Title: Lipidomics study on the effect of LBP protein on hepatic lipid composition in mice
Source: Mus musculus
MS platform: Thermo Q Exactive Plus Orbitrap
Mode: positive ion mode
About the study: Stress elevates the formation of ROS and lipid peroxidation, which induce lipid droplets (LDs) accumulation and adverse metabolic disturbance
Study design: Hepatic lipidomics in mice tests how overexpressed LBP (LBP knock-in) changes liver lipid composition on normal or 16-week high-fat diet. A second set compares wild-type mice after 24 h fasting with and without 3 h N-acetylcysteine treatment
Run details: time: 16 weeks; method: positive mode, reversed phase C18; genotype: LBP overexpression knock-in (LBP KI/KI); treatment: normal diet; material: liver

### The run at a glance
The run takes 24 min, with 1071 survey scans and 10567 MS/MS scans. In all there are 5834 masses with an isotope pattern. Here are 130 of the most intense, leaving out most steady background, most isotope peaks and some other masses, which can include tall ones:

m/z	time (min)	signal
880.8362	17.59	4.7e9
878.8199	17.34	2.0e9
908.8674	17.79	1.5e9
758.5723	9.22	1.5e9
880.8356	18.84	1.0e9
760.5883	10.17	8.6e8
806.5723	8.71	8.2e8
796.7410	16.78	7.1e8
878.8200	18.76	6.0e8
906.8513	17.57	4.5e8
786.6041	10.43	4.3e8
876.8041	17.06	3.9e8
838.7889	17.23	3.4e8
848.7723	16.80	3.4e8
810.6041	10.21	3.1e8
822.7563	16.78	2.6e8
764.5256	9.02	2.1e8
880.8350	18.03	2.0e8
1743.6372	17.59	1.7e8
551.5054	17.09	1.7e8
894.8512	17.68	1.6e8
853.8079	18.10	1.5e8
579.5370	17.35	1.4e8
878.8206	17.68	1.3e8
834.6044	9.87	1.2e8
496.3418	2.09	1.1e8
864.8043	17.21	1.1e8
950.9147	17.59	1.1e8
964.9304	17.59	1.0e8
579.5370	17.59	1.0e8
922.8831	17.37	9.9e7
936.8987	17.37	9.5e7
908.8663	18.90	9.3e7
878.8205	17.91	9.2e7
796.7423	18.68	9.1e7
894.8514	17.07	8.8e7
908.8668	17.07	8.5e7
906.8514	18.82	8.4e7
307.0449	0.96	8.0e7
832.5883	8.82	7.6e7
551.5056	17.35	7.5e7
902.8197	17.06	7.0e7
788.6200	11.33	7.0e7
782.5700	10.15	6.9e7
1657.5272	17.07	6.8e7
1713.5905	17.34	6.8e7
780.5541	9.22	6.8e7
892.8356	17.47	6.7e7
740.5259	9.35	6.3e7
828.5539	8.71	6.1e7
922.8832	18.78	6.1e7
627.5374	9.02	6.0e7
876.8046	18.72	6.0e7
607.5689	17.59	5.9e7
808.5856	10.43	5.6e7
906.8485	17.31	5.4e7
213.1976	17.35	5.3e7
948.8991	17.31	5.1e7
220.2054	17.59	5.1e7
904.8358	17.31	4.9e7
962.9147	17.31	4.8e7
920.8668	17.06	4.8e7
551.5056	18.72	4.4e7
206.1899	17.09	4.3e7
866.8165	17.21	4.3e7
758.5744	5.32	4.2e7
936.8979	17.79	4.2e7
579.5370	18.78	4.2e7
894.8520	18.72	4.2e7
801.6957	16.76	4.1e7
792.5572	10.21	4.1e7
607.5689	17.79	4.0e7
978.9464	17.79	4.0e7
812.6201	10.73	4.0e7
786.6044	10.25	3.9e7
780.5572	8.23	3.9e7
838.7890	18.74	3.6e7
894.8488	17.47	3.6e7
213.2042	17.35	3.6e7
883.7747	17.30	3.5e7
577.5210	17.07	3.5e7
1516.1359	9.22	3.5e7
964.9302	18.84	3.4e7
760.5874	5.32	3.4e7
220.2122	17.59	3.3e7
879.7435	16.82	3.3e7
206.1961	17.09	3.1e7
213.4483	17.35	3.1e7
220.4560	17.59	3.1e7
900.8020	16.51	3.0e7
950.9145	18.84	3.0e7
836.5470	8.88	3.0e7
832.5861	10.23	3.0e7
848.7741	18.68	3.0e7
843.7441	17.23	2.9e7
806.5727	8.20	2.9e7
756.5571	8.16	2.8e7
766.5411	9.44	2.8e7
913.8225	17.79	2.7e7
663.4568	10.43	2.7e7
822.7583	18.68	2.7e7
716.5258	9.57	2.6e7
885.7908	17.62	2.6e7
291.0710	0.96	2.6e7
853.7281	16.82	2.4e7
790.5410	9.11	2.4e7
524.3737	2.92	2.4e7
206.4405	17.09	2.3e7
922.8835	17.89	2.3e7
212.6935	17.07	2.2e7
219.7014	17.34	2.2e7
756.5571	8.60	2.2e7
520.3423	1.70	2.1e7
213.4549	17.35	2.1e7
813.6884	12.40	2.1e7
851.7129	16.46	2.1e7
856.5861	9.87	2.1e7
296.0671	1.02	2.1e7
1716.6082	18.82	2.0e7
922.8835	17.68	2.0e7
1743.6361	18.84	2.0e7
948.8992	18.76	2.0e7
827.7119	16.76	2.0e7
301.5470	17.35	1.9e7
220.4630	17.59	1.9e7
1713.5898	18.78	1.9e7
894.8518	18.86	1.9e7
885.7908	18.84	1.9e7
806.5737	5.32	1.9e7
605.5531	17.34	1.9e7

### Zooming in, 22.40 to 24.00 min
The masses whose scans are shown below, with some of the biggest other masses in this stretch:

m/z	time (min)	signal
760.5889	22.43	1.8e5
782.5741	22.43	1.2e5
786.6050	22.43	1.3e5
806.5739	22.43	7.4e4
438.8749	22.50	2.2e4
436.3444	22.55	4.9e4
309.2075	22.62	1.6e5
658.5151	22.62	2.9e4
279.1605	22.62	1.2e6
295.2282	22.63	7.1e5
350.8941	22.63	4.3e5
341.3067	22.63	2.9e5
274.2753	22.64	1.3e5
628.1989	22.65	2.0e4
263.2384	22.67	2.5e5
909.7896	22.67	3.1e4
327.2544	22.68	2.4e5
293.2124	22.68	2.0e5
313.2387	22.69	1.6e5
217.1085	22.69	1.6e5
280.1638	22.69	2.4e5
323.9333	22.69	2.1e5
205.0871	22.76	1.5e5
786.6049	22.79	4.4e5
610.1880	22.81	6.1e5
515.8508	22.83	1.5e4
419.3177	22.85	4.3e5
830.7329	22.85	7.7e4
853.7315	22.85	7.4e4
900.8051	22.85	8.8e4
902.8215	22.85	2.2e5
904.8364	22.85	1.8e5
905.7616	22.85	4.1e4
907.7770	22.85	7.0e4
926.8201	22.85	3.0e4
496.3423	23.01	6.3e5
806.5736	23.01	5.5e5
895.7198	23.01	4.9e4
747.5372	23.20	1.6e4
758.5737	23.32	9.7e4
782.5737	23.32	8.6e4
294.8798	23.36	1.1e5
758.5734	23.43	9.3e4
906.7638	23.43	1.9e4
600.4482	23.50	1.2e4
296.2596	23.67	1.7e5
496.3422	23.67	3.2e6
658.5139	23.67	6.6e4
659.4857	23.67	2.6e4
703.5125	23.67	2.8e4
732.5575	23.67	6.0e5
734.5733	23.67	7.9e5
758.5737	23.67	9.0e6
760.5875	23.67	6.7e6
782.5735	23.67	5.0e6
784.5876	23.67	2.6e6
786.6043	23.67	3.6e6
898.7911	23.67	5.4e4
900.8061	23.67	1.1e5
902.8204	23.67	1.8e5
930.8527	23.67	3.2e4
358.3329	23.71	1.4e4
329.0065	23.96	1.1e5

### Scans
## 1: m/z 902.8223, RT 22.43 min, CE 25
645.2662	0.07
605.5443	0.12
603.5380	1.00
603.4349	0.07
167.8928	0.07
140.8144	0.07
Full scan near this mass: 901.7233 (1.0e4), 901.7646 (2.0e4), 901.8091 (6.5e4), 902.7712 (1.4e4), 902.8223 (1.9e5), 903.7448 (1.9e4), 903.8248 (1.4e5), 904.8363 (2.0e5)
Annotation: Best ion formula, uncertain: C57H108NO6+.
Fragment ions:
- 603.5380 = C39H71O4+

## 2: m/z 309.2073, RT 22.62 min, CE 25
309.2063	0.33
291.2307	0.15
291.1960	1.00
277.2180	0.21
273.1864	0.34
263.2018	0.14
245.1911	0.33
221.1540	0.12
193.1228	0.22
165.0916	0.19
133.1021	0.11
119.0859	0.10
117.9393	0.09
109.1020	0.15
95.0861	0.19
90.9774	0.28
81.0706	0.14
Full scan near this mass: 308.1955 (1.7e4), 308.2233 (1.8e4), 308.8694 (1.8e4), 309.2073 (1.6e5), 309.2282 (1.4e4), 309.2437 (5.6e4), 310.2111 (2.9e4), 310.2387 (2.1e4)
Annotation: Ion formula C18H29O4+; adduct and structure open.

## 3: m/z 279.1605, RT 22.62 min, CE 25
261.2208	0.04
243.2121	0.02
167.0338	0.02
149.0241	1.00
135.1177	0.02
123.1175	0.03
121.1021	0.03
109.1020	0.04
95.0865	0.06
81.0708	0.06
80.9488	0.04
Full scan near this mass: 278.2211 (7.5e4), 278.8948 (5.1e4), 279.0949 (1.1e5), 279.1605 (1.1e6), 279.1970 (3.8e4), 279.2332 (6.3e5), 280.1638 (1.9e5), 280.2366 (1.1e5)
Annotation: C16H23O4+; most likely C16H22O4 as [M+H]+. No structure assigned. Class: Benzene and substituted derivatives.
Fragment ions:
- 149.0241 = C8H5O3+ loss of C8H18O
- 109.1020 = C8H13+ loss of C8H10O4
- 95.0865 = C7H11+ loss of C9H12O4
- 81.0708 = C6H9+ loss of C10H14O4

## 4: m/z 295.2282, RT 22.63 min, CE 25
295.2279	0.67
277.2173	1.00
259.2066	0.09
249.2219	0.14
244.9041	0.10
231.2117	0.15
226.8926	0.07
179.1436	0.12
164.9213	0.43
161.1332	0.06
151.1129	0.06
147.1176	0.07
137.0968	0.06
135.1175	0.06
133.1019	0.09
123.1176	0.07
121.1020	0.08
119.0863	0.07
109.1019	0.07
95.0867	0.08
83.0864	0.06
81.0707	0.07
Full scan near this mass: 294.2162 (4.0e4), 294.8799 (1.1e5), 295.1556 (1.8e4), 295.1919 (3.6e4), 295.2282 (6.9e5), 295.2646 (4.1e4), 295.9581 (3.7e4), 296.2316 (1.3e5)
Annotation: Ion formula C18H31O3+; adduct and structure open.

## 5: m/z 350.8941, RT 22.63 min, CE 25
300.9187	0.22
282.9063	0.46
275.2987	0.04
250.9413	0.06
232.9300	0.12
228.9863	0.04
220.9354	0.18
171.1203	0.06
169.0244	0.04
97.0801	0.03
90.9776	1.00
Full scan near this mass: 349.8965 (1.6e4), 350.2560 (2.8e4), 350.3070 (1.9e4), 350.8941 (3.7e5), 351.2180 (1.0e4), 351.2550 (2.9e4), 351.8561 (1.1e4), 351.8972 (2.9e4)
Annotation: Reads as inorganic or metal-containing ion.

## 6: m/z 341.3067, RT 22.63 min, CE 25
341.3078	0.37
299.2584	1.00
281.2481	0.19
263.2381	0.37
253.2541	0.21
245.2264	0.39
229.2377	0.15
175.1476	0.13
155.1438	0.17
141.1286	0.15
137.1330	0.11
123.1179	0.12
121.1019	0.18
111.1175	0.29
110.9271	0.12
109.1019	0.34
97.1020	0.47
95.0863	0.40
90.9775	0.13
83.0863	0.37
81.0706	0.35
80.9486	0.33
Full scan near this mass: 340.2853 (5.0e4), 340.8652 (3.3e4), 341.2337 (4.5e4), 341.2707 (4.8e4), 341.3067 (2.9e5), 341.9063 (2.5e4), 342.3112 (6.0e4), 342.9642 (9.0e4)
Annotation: C21H41O3+; most likely C21H40O3 as [M+H]+. No structure assigned.
Fragment ions:
- 341.3078 = C21H41O3+ (precursor)
- 253.2541 = C17H33O+ loss of C4H8O2
- 155.1438 = C10H19O+ loss of C11H22O2
- 141.1286 = C9H17O+
- 137.1330 = C10H17+
- 123.1179 = C9H15+
- 121.1019 = C9H13+
- 111.1175 = C8H15+
- 109.1019 = C8H13+
- 97.1020 = C7H13+
- 95.0863 = C7H11+
- 83.0863 = C6H11+
- 81.0706 = C6H9+

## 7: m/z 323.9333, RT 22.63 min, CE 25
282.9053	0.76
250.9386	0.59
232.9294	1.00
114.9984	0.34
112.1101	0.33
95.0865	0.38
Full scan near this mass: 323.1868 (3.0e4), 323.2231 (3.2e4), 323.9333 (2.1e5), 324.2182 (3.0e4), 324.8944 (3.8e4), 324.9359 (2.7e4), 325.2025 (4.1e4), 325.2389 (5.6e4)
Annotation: Reads as inorganic or metal-containing ion. This scan alone may not settle the call.

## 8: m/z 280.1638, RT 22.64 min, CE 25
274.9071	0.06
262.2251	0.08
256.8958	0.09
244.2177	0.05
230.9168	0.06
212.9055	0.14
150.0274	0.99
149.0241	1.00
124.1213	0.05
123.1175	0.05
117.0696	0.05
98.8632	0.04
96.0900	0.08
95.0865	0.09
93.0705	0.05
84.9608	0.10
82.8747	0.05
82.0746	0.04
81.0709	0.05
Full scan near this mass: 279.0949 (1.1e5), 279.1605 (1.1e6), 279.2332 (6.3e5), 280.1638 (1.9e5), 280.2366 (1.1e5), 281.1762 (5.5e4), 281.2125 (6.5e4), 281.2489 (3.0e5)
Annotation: Ion formula C16H23O4+; adduct and structure open. The selected precursor is its M+1 isotope peak. The spectrum may be mixed.

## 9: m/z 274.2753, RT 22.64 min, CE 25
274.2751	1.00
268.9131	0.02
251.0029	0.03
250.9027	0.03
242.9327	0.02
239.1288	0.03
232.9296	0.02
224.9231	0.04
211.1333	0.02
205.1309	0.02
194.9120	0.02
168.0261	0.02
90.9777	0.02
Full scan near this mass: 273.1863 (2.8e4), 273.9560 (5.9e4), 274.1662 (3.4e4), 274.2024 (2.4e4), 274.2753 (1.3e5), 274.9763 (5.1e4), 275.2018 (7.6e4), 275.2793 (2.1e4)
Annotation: Best ion formula, uncertain: C16H36NO2+. The spectrum may be mixed.

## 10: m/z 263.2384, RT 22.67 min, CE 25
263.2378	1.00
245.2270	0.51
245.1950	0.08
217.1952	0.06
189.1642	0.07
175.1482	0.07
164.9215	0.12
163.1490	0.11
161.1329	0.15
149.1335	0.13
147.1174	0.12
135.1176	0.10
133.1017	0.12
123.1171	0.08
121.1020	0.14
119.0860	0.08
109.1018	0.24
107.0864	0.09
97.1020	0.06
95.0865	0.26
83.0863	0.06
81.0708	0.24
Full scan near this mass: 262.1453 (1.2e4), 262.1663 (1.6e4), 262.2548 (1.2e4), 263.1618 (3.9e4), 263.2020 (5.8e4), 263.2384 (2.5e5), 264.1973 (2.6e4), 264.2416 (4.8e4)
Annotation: Ion formula C18H31O+; adduct and structure open. Class: Fatty Acyls.
Fragment ions:
- 263.2378 = C18H31O+ (precursor)
- 163.1490 = C12H19+ loss of C6H12O
- 161.1329 = C12H17+ loss of C6H14O
- 149.1335 = C11H17+ loss of C7H14O
- 147.1174 = C11H15+ loss of C7H16O
- 135.1176 = C10H15+ loss of C8H16O
- 133.1017 = C10H13+ loss of C8H18O
- 123.1171 = C9H15+ loss of C9H16O
- 121.1020 = C9H13+ loss of C9H18O
- 119.0860 = C9H11+ loss of C9H20O
- 109.1018 = C8H13+ loss of C10H18O
- 107.0864 = C8H11+ loss of C10H20O
- 97.1020 = C7H13+ loss of C11H18O
- 95.0865 = C7H11+ loss of C11H20O
- 83.0863 = C6H11+ loss of C12H20O
- 81.0708 = C6H9+ loss of C12H22O

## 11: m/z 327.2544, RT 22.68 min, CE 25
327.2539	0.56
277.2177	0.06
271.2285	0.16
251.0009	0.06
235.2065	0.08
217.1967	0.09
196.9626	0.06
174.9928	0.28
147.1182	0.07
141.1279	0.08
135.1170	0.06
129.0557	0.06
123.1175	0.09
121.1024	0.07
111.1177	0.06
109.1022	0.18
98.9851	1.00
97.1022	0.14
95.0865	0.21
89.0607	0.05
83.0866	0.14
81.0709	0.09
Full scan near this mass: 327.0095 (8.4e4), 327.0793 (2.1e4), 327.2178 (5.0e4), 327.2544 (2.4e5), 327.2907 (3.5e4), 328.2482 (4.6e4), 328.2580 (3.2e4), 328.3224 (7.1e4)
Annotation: Ion formula C19H35O4+; adduct and structure open. This scan alone may not settle the call.

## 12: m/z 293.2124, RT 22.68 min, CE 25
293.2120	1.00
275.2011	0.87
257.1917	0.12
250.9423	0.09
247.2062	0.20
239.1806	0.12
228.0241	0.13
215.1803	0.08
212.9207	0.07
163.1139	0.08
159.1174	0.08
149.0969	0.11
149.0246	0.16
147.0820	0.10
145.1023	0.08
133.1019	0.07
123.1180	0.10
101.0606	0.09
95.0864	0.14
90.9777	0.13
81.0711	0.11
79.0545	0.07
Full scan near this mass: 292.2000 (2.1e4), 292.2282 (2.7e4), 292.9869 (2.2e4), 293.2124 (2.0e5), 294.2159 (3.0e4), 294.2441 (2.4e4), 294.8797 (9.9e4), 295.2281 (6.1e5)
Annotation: Ion formula C18H29O3+; adduct and structure open.

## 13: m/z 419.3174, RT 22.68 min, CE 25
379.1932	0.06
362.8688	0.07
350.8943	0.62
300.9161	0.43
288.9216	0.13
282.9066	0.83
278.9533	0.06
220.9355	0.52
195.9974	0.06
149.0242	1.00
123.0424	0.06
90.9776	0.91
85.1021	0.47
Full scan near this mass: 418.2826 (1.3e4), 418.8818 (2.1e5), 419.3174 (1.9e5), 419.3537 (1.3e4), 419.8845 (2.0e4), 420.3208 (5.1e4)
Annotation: C26H43O4+; most likely C26H42O4 as [M+H]+. No structure assigned. Much of the strong signal is not assigned to this ion. The spectrum may be mixed.

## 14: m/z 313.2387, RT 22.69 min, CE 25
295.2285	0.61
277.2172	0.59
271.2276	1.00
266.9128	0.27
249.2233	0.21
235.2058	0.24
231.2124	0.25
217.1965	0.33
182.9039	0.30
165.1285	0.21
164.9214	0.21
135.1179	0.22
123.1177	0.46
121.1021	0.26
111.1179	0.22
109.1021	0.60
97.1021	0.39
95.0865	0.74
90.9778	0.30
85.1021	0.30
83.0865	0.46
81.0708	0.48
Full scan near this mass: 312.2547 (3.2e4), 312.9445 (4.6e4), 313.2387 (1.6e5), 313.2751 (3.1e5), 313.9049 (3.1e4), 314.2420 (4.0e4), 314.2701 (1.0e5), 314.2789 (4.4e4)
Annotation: Ion formula C18H33O4+; adduct and structure open. The spectrum may be mixed.
Fragment ions:
- 295.2285 = C18H31O3+ loss of H2O
- 249.2233 = C17H29O+ loss of CH2O2 + H2O
- 231.2124 = C17H27+
- 217.1965 = C16H25+
- 165.1285 = C11H17O+ loss of C7H16O3
- 135.1179 = C10H15+ loss of C8H18O4
- 123.1177 = C9H15+ loss of C9H18O4
- 121.1021 = C9H13+ loss of C9H20O4
- 111.1179 = C8H15+
- 109.1021 = C8H13+
- 97.1021 = C7H13+
- 95.0865 = C7H11+
- 85.1021 = C6H13+
- 83.0865 = C6H11+
- 81.0708 = C6H9+

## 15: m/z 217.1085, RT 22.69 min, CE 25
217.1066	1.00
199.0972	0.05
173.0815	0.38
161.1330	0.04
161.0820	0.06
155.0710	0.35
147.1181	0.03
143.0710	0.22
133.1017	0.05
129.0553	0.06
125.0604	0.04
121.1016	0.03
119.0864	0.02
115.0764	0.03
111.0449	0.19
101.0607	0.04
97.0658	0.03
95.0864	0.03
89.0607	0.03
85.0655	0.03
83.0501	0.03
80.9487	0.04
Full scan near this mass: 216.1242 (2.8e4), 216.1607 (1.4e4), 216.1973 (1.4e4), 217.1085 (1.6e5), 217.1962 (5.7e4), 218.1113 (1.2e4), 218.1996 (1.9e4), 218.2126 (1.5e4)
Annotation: By mass alone: 147.1181 C11H15+, 129.0553 C6H9O3+, 125.0604 C7H9O2+, 115.0764 C6H11O2+, 111.0449 C6H7O2+, 101.0607 C5H9O2+, 97.0658 C6H9O+, 95.0864 C7H11+, 89.0607 C4H9O2+, 85.0655 C5H9O+, 83.0501 C5H7O+. No formula scored well. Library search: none.

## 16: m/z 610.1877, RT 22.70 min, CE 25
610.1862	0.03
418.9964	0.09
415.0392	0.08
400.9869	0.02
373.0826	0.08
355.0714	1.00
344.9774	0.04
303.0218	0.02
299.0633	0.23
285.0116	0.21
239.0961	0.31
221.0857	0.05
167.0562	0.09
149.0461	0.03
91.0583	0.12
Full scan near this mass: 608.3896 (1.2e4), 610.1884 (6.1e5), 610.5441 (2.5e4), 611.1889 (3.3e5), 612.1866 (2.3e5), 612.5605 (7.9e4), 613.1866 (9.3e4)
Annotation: Reads as siloxane background ion.

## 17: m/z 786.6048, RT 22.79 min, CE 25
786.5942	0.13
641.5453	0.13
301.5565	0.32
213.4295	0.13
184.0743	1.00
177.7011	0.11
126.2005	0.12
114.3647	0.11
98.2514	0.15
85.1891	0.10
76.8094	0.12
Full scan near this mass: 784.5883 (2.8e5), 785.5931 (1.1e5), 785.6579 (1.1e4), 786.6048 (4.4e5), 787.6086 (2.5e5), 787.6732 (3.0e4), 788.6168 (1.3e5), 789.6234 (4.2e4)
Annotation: Ion formula C44H85NO8P+; adduct and structure open. This scan alone may not settle the call.

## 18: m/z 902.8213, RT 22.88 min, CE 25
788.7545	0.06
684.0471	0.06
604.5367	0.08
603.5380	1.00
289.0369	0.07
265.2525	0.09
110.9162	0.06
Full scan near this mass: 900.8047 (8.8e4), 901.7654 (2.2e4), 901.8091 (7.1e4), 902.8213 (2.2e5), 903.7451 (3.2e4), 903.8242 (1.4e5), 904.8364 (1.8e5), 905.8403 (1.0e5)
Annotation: Best ion formula, uncertain: C57H108NO6+.
Fragment ions:
- 788.7545 = C51H98NO4+ loss of C6H10O2
- 604.5367 = C38H70NO4+
- 603.5380 = C39H71O4+

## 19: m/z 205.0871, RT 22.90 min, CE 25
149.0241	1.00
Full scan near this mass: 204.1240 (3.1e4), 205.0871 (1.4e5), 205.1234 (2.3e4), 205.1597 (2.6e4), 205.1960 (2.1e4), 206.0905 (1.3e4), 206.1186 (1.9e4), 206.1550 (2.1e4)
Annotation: Best ion formula, uncertain: C12H13O3+.
Structure candidates for C12H14O4 [M+H-H2O]+, most likely first:
- 0.27 Diethyl phthalate, CCOC(=O)c1ccccc1C(=O)OCC
- 0.73 something else
Fragment ions:
- 149.0241 = C8H5O3+ loss of C4H8

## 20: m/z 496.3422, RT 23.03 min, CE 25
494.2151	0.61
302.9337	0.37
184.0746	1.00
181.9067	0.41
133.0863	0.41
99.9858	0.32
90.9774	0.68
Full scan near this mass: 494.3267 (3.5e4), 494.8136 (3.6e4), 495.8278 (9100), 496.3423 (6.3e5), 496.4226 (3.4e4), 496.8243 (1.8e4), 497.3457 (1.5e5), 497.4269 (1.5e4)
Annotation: Best ion formula, uncertain: C24H51NO7P+. Much of the strong signal is not assigned to this ion.

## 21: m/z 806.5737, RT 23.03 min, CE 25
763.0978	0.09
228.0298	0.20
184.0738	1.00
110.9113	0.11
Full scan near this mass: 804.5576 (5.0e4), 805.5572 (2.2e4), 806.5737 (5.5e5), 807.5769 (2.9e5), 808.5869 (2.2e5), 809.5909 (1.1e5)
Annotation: Ion formula C46H81NO8P+; adduct and structure open. Class: Glycerophospholipids.

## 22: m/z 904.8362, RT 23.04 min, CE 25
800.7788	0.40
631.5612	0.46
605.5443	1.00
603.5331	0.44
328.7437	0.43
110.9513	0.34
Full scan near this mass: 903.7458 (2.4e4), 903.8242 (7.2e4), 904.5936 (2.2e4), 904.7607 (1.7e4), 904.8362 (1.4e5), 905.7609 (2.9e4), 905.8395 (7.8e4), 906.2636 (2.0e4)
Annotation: Ion formula C57H110NO6+; adduct and structure open. Class: Glycerolipids.
Fragment ions:
- 800.7788 = C49H102NO6+ loss of C8H8
- 631.5612 = C40H73NO4+•
- 605.5443 = C38H71NO4+•

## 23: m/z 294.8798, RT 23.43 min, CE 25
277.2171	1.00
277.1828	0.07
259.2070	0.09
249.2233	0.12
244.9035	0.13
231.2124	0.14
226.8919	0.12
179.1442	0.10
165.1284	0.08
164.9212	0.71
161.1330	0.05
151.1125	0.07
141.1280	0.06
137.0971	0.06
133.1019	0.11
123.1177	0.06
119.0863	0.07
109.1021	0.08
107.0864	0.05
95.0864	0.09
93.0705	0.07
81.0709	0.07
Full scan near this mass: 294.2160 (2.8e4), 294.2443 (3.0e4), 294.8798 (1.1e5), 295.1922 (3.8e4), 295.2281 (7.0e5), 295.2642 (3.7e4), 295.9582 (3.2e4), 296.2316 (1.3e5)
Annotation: By mass alone: 93.0705 C7H9+, 81.0709 C6H9+. No formula scored well. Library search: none. The spectrum may be mixed.

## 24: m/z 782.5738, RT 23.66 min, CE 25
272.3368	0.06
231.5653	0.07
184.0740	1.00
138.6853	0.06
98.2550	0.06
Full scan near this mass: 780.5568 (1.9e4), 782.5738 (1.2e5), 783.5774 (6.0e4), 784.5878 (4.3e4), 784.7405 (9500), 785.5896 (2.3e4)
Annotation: Ion formula C42H82NNaO8P+; adduct and structure open. Class: Glycerophospholipids. Another ion of the same compound would help confirm this.

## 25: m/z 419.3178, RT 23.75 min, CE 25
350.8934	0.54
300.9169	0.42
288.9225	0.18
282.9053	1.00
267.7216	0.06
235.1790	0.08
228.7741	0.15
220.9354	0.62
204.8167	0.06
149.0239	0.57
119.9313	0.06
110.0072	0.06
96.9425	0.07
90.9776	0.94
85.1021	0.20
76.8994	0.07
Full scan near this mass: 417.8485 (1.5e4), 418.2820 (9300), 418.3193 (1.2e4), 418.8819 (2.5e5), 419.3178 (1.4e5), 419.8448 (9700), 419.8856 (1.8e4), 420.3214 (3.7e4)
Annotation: Ion formula C26H43O4+; adduct and structure open. Much of the strong signal is not assigned to this ion. The spectrum may be mixed.

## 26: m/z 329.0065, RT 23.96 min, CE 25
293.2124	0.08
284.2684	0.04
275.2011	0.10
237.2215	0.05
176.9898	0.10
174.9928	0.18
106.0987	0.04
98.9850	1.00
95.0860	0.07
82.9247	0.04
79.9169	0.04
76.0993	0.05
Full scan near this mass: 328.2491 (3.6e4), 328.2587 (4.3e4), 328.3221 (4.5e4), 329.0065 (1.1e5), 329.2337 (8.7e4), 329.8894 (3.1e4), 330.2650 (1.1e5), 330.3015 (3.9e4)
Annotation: By mass alone: 95.0860 C7H11+. Ranked ion formulas (unconfirmed): C12H10O9P+ 0.24. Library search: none. The spectrum may be mixed.

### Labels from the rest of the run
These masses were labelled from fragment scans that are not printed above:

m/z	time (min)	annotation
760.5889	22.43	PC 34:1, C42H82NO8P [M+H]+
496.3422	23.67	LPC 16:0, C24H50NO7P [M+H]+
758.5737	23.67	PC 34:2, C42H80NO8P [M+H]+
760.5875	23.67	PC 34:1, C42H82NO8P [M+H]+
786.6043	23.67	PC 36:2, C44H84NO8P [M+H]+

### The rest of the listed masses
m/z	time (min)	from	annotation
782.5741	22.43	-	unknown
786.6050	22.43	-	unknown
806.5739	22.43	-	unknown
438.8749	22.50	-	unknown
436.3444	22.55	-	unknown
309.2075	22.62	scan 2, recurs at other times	probably C18H29O4+ (perhaps background, or a peak's tail)
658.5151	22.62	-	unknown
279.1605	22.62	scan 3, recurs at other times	probably C16H22O4 [M+H]+ (perhaps background, or a peak's tail)
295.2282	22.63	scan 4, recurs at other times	probably C18H31O3+ (perhaps background, or a peak's tail)
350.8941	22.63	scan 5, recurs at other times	probably an inorganic or metal-containing ion (perhaps background, or a peak's tail)
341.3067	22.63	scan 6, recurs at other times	probably C21H40O3 [M+H]+ (perhaps background, or a peak's tail)
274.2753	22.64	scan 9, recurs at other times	tentatively C16H36NO2+ (the spectrum may be mixed) (perhaps background, or a peak's tail)
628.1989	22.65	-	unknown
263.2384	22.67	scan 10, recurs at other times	C18H31O+ (perhaps background, or a peak's tail)
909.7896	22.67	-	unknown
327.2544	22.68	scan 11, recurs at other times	probably C19H35O4+ (perhaps background, or a peak's tail)
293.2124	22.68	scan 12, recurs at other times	probably C18H29O3+ (perhaps background, or a peak's tail)
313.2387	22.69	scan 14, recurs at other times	C18H33O4+ (the spectrum may be mixed) (perhaps background, or a peak's tail)
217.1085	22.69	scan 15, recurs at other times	unknown (perhaps background, or a peak's tail)
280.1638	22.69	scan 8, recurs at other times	perhaps an isotope peak of C16H23O4+ (perhaps background, or a peak's tail)
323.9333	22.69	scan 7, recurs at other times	probably an inorganic or metal-containing ion (perhaps background, or a peak's tail)
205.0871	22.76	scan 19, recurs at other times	tentatively C12H13O3+ (perhaps background, or a peak's tail)
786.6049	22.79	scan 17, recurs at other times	probably C44H85NO8P+ (perhaps background, or a peak's tail)
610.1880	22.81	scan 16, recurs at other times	probably a siloxane background ion (perhaps background, or a peak's tail)
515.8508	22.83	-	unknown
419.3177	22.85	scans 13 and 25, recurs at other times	probably C26H42O4 [M+H]+ (the spectrum may be mixed) (perhaps background, or a peak's tail)
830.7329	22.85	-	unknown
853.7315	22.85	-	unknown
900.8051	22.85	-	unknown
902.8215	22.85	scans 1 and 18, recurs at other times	tentatively C57H108NO6+ (perhaps background, or a peak's tail)
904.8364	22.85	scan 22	C57H110NO6+
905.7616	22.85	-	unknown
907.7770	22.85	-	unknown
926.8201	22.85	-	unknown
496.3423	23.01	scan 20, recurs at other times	tentatively C24H51NO7P+ (the spectrum may be mixed) (perhaps background, or a peak's tail)
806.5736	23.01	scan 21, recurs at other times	C46H81NO8P+ (perhaps background, or a peak's tail)
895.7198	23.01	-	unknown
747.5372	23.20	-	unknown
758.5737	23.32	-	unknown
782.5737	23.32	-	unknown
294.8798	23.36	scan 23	unknown
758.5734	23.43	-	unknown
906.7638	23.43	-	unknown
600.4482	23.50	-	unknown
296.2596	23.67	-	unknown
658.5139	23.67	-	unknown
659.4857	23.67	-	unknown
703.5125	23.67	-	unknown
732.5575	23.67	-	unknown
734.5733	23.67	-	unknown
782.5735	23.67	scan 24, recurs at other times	probably C42H82NNaO8P+ (perhaps background, or a peak's tail)
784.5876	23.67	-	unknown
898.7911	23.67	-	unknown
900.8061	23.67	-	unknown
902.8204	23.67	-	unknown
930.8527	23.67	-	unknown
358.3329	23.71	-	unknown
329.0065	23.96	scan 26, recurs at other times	unknown (perhaps background, or a peak's tail)